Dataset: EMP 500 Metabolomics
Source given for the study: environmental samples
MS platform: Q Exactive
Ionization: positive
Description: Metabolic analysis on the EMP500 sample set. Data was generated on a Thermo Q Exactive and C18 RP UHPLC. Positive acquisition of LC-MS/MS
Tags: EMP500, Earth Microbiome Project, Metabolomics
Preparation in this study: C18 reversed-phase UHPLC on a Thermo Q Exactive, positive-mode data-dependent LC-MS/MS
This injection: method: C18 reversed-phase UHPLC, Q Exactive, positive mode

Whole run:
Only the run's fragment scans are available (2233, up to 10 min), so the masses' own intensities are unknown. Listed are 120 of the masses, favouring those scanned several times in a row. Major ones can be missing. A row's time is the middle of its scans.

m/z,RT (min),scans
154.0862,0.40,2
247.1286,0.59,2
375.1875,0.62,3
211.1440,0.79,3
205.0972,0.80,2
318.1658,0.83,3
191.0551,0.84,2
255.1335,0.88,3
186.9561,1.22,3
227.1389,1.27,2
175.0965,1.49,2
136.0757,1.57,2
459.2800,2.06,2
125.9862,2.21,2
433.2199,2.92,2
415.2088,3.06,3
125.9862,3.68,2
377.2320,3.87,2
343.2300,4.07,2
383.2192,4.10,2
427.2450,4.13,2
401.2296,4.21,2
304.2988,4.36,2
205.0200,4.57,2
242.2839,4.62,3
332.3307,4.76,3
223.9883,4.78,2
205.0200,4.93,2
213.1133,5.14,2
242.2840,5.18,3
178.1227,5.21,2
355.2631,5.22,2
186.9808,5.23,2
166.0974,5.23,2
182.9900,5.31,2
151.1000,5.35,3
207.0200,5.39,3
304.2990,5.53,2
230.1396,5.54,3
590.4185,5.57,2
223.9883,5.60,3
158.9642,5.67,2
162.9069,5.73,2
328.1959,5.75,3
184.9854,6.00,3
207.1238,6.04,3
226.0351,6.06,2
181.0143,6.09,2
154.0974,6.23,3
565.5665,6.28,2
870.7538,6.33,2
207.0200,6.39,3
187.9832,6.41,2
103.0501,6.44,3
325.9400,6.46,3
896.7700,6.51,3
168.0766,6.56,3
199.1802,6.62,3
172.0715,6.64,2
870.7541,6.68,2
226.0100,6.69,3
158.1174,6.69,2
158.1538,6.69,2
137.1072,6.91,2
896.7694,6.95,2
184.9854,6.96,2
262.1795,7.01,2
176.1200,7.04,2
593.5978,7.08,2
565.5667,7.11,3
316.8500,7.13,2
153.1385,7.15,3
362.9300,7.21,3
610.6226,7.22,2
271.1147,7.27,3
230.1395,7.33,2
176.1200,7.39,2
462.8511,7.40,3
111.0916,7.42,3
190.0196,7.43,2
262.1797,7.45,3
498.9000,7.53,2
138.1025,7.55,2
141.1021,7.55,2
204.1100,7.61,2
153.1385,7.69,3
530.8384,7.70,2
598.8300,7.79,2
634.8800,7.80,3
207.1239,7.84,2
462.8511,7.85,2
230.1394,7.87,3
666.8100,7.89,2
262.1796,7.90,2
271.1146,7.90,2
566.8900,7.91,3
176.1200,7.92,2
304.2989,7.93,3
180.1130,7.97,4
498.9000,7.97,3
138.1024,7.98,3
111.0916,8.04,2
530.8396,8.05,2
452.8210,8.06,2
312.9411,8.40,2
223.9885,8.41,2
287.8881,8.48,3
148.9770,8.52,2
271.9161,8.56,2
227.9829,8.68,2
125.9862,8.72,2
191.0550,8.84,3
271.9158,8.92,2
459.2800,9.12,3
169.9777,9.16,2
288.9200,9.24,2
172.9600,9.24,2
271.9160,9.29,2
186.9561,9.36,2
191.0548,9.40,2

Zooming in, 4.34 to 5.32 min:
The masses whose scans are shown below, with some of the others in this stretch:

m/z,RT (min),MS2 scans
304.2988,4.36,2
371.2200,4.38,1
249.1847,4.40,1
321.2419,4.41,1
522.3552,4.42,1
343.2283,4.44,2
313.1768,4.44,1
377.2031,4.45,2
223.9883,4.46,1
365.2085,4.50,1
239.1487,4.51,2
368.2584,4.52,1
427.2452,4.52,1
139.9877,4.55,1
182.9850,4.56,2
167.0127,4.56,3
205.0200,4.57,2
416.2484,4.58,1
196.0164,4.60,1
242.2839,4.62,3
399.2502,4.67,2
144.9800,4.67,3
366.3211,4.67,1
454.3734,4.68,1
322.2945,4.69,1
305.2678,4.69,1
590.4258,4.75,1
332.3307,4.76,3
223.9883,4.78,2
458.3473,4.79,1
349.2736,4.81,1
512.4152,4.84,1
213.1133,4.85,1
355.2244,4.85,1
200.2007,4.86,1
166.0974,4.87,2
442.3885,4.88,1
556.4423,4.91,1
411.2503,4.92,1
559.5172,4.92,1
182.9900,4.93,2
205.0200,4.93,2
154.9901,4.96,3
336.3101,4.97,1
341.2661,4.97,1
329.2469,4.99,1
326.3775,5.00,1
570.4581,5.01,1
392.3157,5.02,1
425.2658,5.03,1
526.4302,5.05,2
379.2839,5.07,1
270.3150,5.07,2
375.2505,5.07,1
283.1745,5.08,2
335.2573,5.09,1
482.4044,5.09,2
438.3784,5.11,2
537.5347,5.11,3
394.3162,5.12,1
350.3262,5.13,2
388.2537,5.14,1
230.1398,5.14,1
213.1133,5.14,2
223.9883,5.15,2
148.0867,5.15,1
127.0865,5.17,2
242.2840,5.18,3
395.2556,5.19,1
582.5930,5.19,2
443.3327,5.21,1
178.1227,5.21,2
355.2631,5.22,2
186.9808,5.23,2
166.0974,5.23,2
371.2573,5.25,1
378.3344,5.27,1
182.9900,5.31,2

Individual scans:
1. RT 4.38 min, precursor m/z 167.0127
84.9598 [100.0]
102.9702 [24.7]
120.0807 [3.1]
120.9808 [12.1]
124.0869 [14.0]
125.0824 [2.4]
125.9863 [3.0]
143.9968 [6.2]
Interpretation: Probably not a sample metabolite as such: calcium adduct ion, CaC5H7N2O2+.

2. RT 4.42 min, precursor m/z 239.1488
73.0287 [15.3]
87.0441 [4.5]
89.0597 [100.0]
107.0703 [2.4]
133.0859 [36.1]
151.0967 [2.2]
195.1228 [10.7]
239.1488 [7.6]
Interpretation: [M+H]+ of C10H22O6, probably pentaethylene glycol, OCCOCCOCCOCCOCCO.
Candidates for C10H22O6 [M+H]+, with the chance of each: pentaethylene glycol, OCCOCCOCCOCCOCCO, p=0.88; something else, p=0.12

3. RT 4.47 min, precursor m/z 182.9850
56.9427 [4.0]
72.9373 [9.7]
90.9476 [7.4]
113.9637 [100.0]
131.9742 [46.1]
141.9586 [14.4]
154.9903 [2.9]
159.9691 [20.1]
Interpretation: Reads as inorganic or metal-containing ion.

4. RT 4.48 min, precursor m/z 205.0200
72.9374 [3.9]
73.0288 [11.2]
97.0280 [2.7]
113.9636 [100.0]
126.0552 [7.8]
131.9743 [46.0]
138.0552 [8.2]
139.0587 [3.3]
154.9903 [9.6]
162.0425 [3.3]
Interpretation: Reads as inorganic or metal-containing ion.

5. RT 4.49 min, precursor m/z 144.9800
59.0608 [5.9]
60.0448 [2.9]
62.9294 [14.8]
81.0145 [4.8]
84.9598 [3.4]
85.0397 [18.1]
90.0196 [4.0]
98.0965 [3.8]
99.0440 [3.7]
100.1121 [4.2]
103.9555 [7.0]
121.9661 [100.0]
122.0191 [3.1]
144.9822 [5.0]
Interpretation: Not annotated.

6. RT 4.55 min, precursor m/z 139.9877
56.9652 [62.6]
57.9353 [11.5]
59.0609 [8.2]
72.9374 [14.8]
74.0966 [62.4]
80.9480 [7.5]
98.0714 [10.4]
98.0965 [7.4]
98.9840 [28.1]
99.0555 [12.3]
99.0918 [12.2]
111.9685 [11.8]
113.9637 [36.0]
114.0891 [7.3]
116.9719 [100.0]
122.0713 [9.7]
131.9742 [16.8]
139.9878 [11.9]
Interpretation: Reads as inorganic or metal-containing ion.

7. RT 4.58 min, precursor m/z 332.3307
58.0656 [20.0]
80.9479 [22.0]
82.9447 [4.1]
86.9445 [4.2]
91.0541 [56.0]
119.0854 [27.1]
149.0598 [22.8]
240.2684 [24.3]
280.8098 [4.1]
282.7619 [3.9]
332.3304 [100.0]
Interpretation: Peaks explained: 240.2684 C16H34N+, 119.0854 C9H11+, 91.0541 C7H7+, 58.0656 C3H8N+. Likely Benzyl-dimethyl-tetradecylammonium, CCCCCCCCCCCCCC[N+](C)(C)Cc1ccccc1 or a close isomer (C23H42N, [M]+).

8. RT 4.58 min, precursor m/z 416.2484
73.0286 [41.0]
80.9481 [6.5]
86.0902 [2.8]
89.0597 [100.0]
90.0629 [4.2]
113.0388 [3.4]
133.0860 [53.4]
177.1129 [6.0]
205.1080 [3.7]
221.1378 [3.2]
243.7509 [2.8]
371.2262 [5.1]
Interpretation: C17H38NO10+; most likely C17H34O10 as [M+NH4]+. No structure assigned. Class: Carboxylic acids and derivatives.
Candidates for C17H34O10 [M+NH4]+, with the chance of each: O=COCCOCCOCCOCCOCCOCCOCCOCCO (in silico), p=0.21; something else, p=0.79

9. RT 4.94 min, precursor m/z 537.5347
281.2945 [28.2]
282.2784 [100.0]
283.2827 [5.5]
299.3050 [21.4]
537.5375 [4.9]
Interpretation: Peaks explained: 299.3050 C18H39N2O+, 282.2784 C18H36NO+, 281.2945 C18H37N2+. Tentatively N-[2-(hexadecanoylamino)ethyl]hexadecanamide, CCCCCCCCCCCCCCCC(=O)NCCNC(=O)CCCCCCCCCCCCCCC or a related isomer (C34H68N2O2, [M+H]+). Class: Fatty Acyls.

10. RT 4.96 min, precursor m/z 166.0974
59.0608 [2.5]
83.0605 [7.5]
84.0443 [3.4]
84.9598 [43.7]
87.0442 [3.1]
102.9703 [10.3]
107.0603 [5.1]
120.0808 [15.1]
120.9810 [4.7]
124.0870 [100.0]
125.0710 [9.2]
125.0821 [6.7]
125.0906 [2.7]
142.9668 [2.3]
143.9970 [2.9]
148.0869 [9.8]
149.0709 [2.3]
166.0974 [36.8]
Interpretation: Neutral losses: C2H2O to 124.0870. Assigned product ions: 148.0869 C8H10N3+, 125.0710 C6H9N2O+, 124.0870 C6H10N3+. C8H12N3O+; most likely C8H11N3O as [M+H]+. No structure assigned.

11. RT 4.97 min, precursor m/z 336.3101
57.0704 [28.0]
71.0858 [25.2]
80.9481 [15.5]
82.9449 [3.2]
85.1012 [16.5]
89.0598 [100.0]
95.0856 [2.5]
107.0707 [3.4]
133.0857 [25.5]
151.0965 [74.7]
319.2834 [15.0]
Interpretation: Neutral losses: NH3 to 319.2834. Assigned ions: 151.0965 C6H15O4+, 57.0704 C4H9+. Likely Triethylene Glycol Monododecyl Ether, CCCCCCCCCCCCOCCOCCOCCO or a close isomer (C18H38O4, [M+NH4]+). Class: Organooxygen compounds.

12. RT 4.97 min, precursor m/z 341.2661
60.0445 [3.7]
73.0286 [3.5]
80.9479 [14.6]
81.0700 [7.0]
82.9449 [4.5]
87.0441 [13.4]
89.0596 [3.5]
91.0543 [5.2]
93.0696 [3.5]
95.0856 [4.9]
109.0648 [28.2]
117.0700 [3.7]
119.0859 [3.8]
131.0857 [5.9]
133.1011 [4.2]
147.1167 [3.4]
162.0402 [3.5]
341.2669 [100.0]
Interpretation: Elutes with scan 11, and together they fit one molecule, C18H38O4, as [M+NH4]+ there and [M+Na]+ here. Tentatively Triethylene Glycol Monododecyl Ether, CCCCCCCCCCCCOCCOCCOCCO or a related isomer (C18H38O4, [M+Na]+). Class: Organooxygen compounds. This ion alone may not settle the call.

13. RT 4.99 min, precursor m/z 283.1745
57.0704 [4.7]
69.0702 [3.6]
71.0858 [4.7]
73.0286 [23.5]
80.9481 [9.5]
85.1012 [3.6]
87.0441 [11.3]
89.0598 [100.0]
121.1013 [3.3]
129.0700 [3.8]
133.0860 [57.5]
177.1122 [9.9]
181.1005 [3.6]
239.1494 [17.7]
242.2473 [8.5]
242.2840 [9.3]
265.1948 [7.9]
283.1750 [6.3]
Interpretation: [M+H]+ of C12H26O7, probably Hexaethylene glycol, OCCOCCOCCOCCOCCOCCO.
Candidates for C12H26O7 [M+H]+, with the chance of each: Hexaethylene glycol, OCCOCCOCCOCCOCCOCCO, p=0.87; something else, p=0.13

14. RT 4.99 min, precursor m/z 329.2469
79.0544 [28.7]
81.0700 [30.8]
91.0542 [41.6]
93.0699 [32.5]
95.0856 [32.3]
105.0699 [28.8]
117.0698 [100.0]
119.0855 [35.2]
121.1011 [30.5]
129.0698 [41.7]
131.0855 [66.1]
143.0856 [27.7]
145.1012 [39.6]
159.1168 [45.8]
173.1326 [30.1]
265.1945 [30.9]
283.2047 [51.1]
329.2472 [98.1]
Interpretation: Neutral losses: C2H6O to 283.2047. Fragments: 283.2047 C20H27O+, 159.1168 C12H15+, 131.0855 C10H11+, 117.0698 C9H9+. A weak lead: FA 20:5;O ethyl ester, C22H34O3, [M+H-H2O]+.

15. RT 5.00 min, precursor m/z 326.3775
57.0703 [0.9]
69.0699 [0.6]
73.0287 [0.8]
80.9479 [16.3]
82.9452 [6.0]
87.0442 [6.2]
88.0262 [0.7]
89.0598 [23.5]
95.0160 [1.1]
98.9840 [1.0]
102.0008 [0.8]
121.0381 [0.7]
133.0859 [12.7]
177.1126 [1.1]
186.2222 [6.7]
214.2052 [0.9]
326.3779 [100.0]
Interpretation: Best ion formula, uncertain: C22H48N+.

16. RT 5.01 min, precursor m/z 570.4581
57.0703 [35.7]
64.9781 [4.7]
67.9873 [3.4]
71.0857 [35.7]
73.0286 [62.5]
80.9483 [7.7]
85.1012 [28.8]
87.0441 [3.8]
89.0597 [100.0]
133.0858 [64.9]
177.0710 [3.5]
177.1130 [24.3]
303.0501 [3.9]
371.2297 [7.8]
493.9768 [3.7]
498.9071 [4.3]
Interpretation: Assigned product ions: 133.0858 C6H13O3+, 89.0597 C4H9O2+. Tentatively CCCCCCCCCCCCCOCCOCCOCCOCCOCCOCCOCCOCCO or a related isomer (C29H60O9, [M+NH4]+). Class: Organooxygen compounds.

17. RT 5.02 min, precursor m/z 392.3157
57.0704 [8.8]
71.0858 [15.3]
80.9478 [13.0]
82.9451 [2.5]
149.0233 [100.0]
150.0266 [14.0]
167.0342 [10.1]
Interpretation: Composition C24H42NO3+; not identified further. A better scan would help confirm this.

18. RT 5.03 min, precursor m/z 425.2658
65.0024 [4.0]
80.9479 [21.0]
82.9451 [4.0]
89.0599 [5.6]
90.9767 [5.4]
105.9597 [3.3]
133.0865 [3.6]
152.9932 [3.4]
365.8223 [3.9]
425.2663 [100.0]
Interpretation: Fragments with one fitting formula: 133.0865 C6H13O3+, 89.0599 C4H9O2+.

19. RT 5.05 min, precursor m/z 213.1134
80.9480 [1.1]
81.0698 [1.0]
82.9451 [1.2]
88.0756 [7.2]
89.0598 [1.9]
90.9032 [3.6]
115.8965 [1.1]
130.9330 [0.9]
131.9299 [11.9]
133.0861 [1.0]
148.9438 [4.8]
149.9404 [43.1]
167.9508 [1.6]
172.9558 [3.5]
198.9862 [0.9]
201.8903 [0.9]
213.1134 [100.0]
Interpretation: Reads as inorganic or metal-containing ion. A better scan would help confirm this.

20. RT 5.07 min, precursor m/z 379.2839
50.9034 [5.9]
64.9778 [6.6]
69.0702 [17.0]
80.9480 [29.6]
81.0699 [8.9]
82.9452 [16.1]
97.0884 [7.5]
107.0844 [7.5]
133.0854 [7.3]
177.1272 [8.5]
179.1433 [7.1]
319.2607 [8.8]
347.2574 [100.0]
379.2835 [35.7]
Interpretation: Neutral losses: CH4O to 347.2574. Fragment formulas: 347.2574 C22H35O3+, 69.0702 C5H9+. Best ion formula, uncertain: C23H39O4+.
Candidates for C23H38O4 [M+H]+, with the chance of each: COC1(OC)CCC2(C)C(CCC3C2CCC2(C)C(OC(C)=O)CCC32)C1, p=0.18; COC1(C)CCC2C3CCC4CC5(CCC4(CO)C3CCC21C)OCCO5, p=0.09; COC1(OC)CCC2(C)C(CCC3C2CCC2(C)C3CCC23OCCO3)C1, p=0.07; something else, p=0.66

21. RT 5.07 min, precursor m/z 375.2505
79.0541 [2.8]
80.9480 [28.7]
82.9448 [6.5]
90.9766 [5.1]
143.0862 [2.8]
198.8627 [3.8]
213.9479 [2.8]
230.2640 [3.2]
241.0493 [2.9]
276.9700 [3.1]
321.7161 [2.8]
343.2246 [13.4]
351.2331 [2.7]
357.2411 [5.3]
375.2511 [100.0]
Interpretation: Neutral losses: H2O to 357.2411, CH4O to 343.2246. Best ion formula, uncertain: C23H35O4+. A better scan would help confirm this.

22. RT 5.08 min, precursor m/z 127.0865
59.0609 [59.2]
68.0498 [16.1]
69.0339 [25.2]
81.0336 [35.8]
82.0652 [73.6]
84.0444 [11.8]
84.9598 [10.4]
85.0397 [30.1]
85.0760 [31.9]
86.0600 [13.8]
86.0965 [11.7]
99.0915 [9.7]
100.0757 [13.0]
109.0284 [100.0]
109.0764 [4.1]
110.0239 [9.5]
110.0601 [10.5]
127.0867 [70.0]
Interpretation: Neutral losses: HCN to 100.0757, C2H2O to 85.0760, C3H6 to 85.0397, CH3NO to 82.0652. Fragments: 85.0760 C4H9N2+, 85.0397 C3H5N2O+, 82.0652 C5H8N+, 81.0336 C5H5O+, 69.0339 C4H5O+, 59.0609 C2H7N2+. C6H11N2O+; most likely C6H10N2O as [M+H]+. No structure assigned.
Candidates for C6H10N2O [M+H]+, with the chance of each: 2,4-dimethyl-4,5-dihydro-1H-pyrimidin-6-one, CC1=NC(C)CC(=O)N1, p=0.51; 2,5-dimethyl-4,5-dihydro-1H-pyrimidin-6-one, CC1=NCC(C)C(=O)N1, p=0.12; 2-methyl-1,4,5,6-tetrahydro-1,3-diazepin-7-one, CC1=NCCCC(=O)N1, p=0.05; something else, p=0.32

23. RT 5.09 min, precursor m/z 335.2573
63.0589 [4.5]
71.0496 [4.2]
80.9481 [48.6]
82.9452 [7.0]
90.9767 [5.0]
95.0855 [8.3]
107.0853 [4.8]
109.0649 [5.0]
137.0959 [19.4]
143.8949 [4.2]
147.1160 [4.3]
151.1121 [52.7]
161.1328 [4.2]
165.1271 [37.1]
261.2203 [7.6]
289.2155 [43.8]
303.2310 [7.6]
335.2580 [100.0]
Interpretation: Neutral losses: CH4O to 303.2310, C2H6O to 289.2155. Fragment formulas: 289.2155 C19H29O2+, 165.1271 C11H17O+, 151.1121 C10H15O+, 137.0959 C9H13O+. Best ion formula, uncertain: C21H35O3+.

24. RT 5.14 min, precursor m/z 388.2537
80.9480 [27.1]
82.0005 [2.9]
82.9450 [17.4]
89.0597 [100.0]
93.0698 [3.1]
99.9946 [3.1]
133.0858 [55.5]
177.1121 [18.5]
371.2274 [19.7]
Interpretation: Neutral losses: NH3 to 371.2274. [M+NH4]+ of C16H34O9, probably Octaethylene glycol, OCCOCCOCCOCCOCCOCCOCCOCCO. Class: Organooxygen compounds.
Candidates for C16H34O9 [M+NH4]+, with the chance of each: Octaethylene glycol, OCCOCCOCCOCCOCCOCCOCCOCCO, p=0.76; something else, p=0.24

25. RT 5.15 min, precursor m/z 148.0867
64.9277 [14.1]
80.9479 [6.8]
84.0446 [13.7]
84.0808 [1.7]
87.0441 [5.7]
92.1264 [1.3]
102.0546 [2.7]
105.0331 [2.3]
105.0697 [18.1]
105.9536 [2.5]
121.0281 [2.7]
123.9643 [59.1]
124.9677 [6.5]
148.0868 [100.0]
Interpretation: Composition C8H10N3+; not identified further. A better scan would help confirm this.

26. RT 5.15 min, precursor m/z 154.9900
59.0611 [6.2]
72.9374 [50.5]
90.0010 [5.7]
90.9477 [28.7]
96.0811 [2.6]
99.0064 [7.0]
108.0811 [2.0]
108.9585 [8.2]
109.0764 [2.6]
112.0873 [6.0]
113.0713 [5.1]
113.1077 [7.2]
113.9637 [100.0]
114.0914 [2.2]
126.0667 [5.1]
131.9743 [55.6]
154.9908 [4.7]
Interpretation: Reads as inorganic or metal-containing ion.

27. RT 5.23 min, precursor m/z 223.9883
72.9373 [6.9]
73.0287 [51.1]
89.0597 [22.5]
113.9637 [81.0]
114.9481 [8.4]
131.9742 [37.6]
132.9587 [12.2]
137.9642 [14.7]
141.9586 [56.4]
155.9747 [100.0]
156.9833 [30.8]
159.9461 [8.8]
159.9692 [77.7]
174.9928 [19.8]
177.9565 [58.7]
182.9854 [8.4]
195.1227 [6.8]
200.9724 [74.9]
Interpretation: Reads as inorganic or metal-containing ion.

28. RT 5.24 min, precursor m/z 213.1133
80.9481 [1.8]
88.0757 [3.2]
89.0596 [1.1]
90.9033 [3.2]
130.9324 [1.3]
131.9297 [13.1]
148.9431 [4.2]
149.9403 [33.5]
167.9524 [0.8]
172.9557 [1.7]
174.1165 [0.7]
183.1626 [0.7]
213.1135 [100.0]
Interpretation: Reads as inorganic or metal-containing ion.

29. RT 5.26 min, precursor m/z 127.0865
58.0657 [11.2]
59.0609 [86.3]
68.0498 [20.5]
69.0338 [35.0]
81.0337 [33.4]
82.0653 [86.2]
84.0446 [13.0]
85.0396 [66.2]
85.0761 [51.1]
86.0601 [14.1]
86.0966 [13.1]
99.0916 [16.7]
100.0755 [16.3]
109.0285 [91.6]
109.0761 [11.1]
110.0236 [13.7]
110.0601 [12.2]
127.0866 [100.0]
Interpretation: Neutral losses: CO to 99.0916, C2H2O to 85.0761, C3H6 to 85.0396, CH3NO to 82.0653. Assigned product ions: 85.0761 C4H9N2+, 85.0396 C3H5N2O+, 82.0653 C5H8N+, 81.0337 C5H5O+, 69.0338 C4H5O+, 59.0609 C2H7N2+. C6H11N2O+; most likely C6H10N2O as [M+H]+. No structure assigned.
Candidates for C6H10N2O [M+H]+, with the chance of each: 2,4-dimethyl-4,5-dihydro-1H-pyrimidin-6-one, CC1=NC(C)CC(=O)N1, p=0.51; 2,5-dimethyl-4,5-dihydro-1H-pyrimidin-6-one, CC1=NCC(C)C(=O)N1, p=0.12; 2-methyl-1,4,5,6-tetrahydro-1,3-diazepin-7-one, CC1=NCCCC(=O)N1, p=0.05; something else, p=0.32

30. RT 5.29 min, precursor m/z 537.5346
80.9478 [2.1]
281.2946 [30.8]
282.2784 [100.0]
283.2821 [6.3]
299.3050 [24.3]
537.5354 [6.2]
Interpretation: Assigned ions: 299.3050 C18H39N2O+, 282.2784 C18H36NO+, 281.2946 C18H37N2+. Tentatively N-[2-(hexadecanoylamino)ethyl]hexadecanamide, CCCCCCCCCCCCCCCC(=O)NCCNC(=O)CCCCCCCCCCCCCCC or a related isomer (C34H68N2O2, [M+H]+). Class: Fatty Acyls.

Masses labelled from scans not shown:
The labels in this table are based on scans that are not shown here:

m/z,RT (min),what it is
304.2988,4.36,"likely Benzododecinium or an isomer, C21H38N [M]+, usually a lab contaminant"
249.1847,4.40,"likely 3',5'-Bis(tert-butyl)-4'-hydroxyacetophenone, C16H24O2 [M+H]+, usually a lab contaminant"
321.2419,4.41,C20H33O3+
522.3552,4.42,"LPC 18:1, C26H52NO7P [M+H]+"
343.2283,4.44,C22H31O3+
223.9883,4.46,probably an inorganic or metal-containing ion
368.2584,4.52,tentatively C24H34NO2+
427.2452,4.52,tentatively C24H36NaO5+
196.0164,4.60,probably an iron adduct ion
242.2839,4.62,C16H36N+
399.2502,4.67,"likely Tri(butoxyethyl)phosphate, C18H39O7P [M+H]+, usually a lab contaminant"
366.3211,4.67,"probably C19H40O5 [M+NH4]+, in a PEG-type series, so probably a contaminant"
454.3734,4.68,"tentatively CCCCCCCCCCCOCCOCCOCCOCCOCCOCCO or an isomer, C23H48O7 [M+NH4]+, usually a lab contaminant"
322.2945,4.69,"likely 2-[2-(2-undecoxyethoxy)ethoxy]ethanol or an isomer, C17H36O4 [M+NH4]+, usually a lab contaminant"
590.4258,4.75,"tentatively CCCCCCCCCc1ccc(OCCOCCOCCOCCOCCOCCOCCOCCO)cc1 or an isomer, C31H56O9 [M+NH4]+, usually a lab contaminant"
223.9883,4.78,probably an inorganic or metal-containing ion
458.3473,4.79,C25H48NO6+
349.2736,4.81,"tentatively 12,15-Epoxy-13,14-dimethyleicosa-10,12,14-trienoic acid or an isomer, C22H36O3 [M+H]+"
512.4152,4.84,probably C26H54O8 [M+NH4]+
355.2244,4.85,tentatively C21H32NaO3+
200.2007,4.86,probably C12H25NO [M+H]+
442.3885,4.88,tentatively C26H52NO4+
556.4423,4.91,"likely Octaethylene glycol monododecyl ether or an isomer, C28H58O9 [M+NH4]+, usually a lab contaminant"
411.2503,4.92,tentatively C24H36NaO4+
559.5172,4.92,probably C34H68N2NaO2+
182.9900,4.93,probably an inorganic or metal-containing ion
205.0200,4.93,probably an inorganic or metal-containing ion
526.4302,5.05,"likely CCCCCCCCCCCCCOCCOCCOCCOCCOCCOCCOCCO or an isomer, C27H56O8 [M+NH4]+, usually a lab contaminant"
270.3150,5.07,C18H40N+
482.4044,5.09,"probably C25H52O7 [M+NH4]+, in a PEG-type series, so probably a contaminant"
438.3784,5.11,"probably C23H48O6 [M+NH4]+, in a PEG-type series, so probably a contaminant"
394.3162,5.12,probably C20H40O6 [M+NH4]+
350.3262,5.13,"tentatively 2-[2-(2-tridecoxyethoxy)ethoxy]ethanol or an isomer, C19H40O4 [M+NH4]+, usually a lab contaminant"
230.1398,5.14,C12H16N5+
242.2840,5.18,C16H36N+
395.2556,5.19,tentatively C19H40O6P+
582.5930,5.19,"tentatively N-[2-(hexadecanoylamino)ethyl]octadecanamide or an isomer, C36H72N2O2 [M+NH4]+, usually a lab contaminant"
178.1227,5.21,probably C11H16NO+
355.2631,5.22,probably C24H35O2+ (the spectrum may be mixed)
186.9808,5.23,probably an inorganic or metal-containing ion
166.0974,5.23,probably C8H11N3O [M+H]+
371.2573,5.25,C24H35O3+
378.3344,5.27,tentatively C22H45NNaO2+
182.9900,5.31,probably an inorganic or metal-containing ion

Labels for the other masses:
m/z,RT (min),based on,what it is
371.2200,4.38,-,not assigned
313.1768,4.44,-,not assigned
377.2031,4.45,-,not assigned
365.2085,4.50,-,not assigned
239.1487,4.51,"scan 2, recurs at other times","likely pentaethylene glycol, C10H22O6 [M+H]+, usually a lab contaminant (perhaps background, or a peak's tail)"
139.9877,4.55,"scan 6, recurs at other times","probably an inorganic or metal-containing ion (perhaps background, or a peak's tail)"
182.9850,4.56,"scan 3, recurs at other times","probably an inorganic or metal-containing ion (perhaps background, or a peak's tail)"
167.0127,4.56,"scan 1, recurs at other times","probably a calcium adduct ion (perhaps background, or a peak's tail)"
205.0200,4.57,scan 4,probably an inorganic or metal-containing ion
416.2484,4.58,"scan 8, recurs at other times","probably C17H34O10 [M+NH4]+ (perhaps background, or a peak's tail)"
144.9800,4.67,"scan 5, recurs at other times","not assigned (perhaps background, or a peak's tail)"
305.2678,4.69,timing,"probably [M+H]+ of the molecule that gives 322.2945 (likely 2-[2-(2-undecoxyethoxy)ethoxy]ethanol or an isomer), usually a lab contaminant"
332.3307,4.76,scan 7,"likely Benzyl-dimethyl-tetradecylammonium or an isomer, C23H42N [M]+, usually a lab contaminant"
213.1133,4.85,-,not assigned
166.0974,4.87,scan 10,probably C8H11N3O [M+H]+
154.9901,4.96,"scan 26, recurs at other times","probably an inorganic or metal-containing ion (perhaps background, or a peak's tail)"
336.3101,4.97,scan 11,"likely Triethylene Glycol Monododecyl Ether or an isomer, C18H38O4 [M+NH4]+, usually a lab contaminant"
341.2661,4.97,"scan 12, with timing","probably [M+Na]+ of the molecule that gives 336.3101 (likely Triethylene Glycol Monododecyl Ether or an isomer), usually a lab contaminant"
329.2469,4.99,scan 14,"tentatively FA 20:5;O ethyl ester, C22H34O3 [M+H-H2O]+"
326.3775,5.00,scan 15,tentatively C22H48N+
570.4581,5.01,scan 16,"tentatively CCCCCCCCCCCCCOCCOCCOCCOCCOCCOCCOCCOCCO or an isomer, C29H60O9 [M+NH4]+, usually a lab contaminant"
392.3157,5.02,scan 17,probably C24H42NO3+
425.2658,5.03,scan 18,not assigned
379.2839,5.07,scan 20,tentatively C23H39O4+
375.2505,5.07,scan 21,tentatively C23H35O4+
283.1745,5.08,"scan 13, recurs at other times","likely Hexaethylene glycol, C12H26O7 [M+H]+, usually a lab contaminant (perhaps background, or a peak's tail)"
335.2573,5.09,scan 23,tentatively C21H35O3+
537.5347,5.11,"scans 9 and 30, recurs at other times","tentatively N-[2-(hexadecanoylamino)ethyl]hexadecanamide or an isomer, C34H68N2O2 [M+H]+, usually a lab contaminant (perhaps background, or a peak's tail)"
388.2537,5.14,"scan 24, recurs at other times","likely Octaethylene glycol, C16H34O9 [M+NH4]+, usually a lab contaminant (perhaps background, or a peak's tail)"
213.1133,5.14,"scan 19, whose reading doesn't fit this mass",not assigned
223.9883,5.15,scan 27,probably an inorganic or metal-containing ion
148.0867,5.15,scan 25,probably C8H10N3+
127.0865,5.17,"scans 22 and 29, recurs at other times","probably C6H10N2O [M+H]+ (perhaps background, or a peak's tail)"
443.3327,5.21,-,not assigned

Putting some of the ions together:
- At 4.69 min, 2 masses probably come from one molecule, likely 2-[2-(2-undecoxyethoxy)ethoxy]ethanol or an isomer (C17H36O4), usually a lab contaminant: 322.2945 [M+NH4]+ and 305.2678 [M+H]+.
- At 4.97 min, 2 masses probably come from one molecule, likely Triethylene Glycol Monododecyl Ether or an isomer (C18H38O4), usually a lab contaminant: 336.3101 [M+NH4]+ and 341.2661 [M+Na]+.